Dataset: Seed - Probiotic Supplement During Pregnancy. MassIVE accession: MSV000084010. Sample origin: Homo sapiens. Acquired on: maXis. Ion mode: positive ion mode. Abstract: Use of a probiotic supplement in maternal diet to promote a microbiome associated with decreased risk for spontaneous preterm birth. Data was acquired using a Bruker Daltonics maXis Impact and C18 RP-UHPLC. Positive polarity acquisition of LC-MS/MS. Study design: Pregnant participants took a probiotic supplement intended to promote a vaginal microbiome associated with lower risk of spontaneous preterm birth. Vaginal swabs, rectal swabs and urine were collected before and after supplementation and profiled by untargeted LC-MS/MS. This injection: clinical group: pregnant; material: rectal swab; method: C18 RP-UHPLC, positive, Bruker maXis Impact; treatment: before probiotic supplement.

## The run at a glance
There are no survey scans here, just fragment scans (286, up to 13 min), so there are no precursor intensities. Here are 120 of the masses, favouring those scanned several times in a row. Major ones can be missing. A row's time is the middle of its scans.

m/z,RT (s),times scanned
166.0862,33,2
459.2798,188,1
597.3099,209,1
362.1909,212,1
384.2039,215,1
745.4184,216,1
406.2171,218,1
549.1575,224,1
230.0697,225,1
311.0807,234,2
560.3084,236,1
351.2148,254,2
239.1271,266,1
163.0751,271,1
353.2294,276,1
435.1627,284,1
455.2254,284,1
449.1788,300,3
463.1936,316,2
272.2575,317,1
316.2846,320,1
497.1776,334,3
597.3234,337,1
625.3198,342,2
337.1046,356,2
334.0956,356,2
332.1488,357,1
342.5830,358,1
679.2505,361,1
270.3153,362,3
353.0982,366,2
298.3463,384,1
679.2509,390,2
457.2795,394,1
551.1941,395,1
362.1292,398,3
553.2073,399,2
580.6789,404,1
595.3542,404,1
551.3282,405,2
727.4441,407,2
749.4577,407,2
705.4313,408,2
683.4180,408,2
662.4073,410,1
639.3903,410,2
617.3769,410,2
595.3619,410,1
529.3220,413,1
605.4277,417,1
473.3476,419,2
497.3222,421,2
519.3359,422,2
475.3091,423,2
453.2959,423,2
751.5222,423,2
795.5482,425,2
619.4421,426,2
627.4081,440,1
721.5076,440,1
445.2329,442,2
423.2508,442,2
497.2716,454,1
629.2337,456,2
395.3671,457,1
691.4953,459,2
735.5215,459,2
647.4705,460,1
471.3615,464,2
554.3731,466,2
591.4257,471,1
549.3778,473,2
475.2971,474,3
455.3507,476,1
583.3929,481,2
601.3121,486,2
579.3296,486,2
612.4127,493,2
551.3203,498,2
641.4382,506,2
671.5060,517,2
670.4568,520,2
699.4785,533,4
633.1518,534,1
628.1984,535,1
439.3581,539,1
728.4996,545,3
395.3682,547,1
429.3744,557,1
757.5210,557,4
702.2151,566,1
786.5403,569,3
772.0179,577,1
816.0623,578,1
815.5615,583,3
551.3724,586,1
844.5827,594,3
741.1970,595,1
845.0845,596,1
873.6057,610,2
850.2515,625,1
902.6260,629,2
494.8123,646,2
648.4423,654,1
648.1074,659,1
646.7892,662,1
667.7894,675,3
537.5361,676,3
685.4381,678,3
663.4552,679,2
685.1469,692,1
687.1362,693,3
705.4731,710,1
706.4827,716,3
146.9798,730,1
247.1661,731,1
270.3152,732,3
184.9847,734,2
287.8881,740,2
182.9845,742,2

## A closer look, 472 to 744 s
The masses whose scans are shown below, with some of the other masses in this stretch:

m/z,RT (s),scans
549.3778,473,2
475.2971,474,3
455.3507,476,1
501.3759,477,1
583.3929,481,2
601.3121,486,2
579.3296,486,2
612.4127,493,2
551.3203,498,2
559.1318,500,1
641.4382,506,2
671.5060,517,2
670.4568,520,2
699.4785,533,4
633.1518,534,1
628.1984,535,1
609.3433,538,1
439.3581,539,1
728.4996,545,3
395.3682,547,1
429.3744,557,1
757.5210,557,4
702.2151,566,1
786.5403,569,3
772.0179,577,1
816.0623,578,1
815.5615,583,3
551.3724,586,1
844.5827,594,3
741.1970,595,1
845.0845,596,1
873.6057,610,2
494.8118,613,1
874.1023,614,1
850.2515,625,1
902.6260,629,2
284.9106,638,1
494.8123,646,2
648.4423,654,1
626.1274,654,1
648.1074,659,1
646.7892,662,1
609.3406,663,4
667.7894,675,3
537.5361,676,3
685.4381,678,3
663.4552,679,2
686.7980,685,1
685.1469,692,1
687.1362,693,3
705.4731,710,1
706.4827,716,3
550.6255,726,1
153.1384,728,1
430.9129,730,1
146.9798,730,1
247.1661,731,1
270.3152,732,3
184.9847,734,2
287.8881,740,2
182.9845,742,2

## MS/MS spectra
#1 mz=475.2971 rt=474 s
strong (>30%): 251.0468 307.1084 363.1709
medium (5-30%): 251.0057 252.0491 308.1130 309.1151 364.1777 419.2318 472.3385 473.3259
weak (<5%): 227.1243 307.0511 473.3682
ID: Ion C28H44O4P+, likely [M+H]+ of C28H43O4P; structure open. Confidence 0.89.

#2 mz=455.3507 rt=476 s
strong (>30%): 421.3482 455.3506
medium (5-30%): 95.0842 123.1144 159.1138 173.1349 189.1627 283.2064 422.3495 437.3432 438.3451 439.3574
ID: Ion formula probably C30H47O3+.

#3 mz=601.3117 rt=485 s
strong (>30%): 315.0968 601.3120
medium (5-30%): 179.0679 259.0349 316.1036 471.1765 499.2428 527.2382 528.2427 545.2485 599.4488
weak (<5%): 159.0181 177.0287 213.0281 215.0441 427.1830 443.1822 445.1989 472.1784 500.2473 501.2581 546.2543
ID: Ion C28H51NaO10P+, likely [M+Na]+ of C28H51O10P; structure open. Confidence 0.84.

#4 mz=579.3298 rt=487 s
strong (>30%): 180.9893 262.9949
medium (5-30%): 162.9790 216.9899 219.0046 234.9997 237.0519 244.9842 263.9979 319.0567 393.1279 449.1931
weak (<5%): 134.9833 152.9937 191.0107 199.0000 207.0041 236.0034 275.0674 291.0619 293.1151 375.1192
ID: Elutes with scan 3, and together they fit one molecule, C28H51O10P, as [M+Na]+ there and [M+H]+ here. That would make the ion C28H52O10P+.

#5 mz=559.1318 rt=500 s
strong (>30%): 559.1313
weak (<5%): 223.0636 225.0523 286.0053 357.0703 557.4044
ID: Reads as siloxane background ion. This scan alone may not settle the call. Confidence 0.93.

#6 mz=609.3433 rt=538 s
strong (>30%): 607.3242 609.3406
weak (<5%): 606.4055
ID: Reads as siloxane background ion. This scan alone may not settle the call. Confidence 0.93.

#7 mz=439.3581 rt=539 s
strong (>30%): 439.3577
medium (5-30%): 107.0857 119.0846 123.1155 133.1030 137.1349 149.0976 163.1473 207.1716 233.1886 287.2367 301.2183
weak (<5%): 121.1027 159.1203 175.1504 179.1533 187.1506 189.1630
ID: Ion C30H47O2+, likely [M+H]+ of C30H46O2; structure open. Confidence 0.74.

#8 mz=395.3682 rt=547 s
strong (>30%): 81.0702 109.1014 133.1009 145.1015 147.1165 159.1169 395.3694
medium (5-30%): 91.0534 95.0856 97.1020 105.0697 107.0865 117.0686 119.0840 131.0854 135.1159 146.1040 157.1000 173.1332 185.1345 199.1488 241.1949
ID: Ion formula probably C29H47+. Confidence 0.88. Class: Steroids and steroid derivatives.
Ranked candidates: Ikshusterol, CCC(CCC(C)C1CCC2C3C(O)C=C4CC(O)CCC4(C)C3CCC12C)C(C)C as [M+H-2H2O]+ (19%); Stigmast-4-ene-3,6-diol, CCC(CCC(C)C1CCC2C3CC(O)C4=CC(O)CCC4(C)C3CCC12C)C(C)C as [M+H-2H2O]+ (4%); CCC(CCC(C)C1CCC2C3C=CC4=CC=CCC4(C)C3CCC12C)C(C)C as [M+H]+ (4%); something else (73%)

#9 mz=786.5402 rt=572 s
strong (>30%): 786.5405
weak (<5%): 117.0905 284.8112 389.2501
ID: Ion formula probably C44H78NNaO7P+. This ion alone may not settle the call.

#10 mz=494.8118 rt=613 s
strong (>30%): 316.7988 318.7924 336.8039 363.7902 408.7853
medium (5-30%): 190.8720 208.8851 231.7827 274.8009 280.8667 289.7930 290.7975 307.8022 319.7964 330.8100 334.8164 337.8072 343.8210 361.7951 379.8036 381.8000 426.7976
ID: Reads as inorganic or metal-containing ion. Confidence 0.80.

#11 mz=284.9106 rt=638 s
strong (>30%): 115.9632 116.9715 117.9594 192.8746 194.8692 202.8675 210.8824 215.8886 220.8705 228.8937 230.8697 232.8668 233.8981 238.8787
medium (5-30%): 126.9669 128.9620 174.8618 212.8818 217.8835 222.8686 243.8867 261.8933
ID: Reads as inorganic or metal-containing ion. Confidence 0.80.

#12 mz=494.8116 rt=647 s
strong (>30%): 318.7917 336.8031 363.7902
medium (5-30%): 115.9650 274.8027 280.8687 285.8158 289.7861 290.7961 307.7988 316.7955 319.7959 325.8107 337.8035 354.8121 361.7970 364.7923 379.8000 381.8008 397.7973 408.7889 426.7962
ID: Reads as inorganic or metal-containing ion. Confidence 0.80.

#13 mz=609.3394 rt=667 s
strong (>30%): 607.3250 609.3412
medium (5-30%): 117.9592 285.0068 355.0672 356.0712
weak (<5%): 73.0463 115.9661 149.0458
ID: Ion formula probably C34H50NaO8+. This scan alone may not settle the call.

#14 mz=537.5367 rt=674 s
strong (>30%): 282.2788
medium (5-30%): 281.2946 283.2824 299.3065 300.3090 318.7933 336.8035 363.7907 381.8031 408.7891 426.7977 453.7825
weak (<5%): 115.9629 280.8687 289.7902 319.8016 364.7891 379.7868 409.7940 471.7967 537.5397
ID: [M+H]+ of C34H68N2O2; a weak lead is N-[2-(hexadecanoylamino)ethyl]hexadecanamide, CCCCCCCCCCCCCCCC(=O)NCCNC(=O)CCCCCCCCCCCCCCC or something close to it. Confidence 0.65.

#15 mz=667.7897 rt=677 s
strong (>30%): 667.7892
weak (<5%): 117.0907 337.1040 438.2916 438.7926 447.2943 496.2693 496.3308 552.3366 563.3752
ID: Reads as inorganic or metal-containing ion. This scan alone may not settle the call. Confidence 0.58.

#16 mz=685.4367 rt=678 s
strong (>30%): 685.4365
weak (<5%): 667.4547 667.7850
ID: The ion is C42H63NaO4P+. This ion alone may not settle the call.

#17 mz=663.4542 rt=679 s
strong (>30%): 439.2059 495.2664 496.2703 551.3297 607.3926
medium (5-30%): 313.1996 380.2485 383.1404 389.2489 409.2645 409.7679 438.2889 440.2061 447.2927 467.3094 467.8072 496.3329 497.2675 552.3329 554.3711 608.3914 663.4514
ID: C42H63O4P, [M+H]+: Tris(2,4-di-tert-butylphenyl)phosphate or an isomer (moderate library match). CC(C)(C)c1ccc(OP(=O)(Oc2ccc(C(C)(C)C)cc2C(C)(C)C)Oc2ccc(C(C)(C)C)cc2C(C)(C)C)c(C(C)(C)C)c1

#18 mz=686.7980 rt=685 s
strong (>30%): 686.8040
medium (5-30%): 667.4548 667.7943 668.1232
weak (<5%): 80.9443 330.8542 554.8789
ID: Reads as inorganic or metal-containing ion. This scan alone may not settle the call. Confidence 0.65.

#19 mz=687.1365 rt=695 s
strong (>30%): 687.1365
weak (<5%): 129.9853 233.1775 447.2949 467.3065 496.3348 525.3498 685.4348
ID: Reads as inorganic or metal-containing ion. This scan alone may not settle the call. Confidence 0.68.

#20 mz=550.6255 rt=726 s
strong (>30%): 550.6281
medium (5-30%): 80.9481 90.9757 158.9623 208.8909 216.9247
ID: Reads as inorganic or metal-containing ion. Confidence 0.80.

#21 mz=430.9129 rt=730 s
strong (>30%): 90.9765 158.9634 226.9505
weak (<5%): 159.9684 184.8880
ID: Reads as salt cluster ion. Confidence 0.80.

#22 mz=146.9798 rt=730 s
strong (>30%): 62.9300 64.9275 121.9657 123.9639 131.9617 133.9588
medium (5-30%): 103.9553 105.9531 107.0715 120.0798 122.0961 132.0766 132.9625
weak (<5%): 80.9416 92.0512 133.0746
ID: Reads as inorganic or metal-containing ion. Confidence 0.80.

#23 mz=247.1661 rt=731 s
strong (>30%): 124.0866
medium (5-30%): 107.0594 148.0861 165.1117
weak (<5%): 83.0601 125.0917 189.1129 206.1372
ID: Ion formula probably C12H19N6+. Confidence 0.74.

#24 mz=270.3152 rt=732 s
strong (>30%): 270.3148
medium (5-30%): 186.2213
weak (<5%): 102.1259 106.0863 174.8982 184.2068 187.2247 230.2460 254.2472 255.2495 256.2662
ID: The ion is C18H40N+. This scan alone may not settle the call. Confidence 0.98.

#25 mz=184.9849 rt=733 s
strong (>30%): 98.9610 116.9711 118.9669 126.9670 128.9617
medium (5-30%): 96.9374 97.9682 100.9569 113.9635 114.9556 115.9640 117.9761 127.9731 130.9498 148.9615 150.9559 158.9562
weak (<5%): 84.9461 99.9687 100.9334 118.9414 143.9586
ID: Reads as inorganic or metal-containing ion. Confidence 0.80.

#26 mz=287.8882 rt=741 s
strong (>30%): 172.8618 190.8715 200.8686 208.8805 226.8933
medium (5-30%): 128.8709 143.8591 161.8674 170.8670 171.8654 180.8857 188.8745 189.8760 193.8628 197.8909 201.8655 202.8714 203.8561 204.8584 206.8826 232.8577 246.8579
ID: Reads as inorganic or metal-containing ion. Confidence 0.80.

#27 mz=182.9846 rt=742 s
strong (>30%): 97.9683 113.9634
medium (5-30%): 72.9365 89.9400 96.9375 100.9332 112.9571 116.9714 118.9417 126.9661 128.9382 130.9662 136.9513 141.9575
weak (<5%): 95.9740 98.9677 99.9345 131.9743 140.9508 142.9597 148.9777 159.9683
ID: Reads as inorganic or metal-containing ion. Confidence 0.80.

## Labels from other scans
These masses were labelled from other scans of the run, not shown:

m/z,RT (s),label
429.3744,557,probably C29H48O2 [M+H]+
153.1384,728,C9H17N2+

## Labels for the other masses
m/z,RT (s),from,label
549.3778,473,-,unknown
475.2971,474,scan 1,probably C28H43O4P [M+H]+
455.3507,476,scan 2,tentatively C30H47O3+
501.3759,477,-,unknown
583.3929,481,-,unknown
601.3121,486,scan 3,probably C28H51O10P [M+Na]+
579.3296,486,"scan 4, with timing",probably [M+H]+ of the molecule that gives 601.3121 (C28H51O10P)
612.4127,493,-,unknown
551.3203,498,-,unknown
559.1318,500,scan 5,probably a siloxane background ion
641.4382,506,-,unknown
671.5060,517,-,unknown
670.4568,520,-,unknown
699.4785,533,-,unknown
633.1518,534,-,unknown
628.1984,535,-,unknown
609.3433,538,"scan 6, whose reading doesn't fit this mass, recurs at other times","unknown (perhaps background, or a peak's tail)"
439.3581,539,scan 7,probably C30H46O2 [M+H]+
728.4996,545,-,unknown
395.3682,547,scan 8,tentatively C29H47+
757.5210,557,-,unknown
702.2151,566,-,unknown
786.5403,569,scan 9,tentatively C44H78NNaO7P+
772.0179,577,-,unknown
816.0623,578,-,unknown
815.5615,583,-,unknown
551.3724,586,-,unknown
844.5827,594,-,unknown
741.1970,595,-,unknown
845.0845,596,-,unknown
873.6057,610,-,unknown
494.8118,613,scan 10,probably an inorganic or metal-containing ion
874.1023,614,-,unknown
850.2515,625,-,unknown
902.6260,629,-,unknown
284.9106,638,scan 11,probably an inorganic or metal-containing ion
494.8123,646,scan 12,probably an inorganic or metal-containing ion
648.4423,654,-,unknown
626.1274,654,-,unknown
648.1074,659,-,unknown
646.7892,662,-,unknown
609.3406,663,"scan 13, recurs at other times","tentatively C34H50NaO8+ (perhaps background, or a peak's tail)"
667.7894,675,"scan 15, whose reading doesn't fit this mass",unknown
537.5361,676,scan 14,"tentatively N-[2-(hexadecanoylamino)ethyl]hexadecanamide or an isomer, C34H68N2O2 [M+H]+, usually a lab contaminant"
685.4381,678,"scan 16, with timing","probably [M+Na]+ of the molecule that gives 663.4552 (tentatively Tris(2,4-di-tert-butylphenyl)phosphate or an isomer), usually a lab contaminant"
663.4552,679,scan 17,"tentatively Tris(2,4-di-tert-butylphenyl)phosphate or an isomer, C42H63O4P [M+H]+, usually a lab contaminant"
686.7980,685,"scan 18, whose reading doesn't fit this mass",unknown
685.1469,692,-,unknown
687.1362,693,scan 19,probably an inorganic or metal-containing ion
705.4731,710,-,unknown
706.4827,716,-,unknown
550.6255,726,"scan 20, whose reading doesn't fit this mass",unknown
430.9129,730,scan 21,probably a salt cluster ion
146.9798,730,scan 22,probably an inorganic or metal-containing ion
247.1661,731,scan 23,tentatively C12H19N6+
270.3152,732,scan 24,probably C18H40N+
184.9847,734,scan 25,probably an inorganic or metal-containing ion
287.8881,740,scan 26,probably an inorganic or metal-containing ion
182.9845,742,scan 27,probably an inorganic or metal-containing ion

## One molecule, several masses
- At 486 s, 2 masses probably come from one molecule, C28H51O10P: 601.3121 [M+Na]+ and 579.3296 [M+H]+.
- At 679 s, 2 masses probably come from one molecule, tentatively Tris(2,4-di-tert-butylphenyl)phosphate or an isomer (C42H63O4P), usually a lab contaminant: 663.4552 [M+H]+ and 685.4381 [M+Na]+.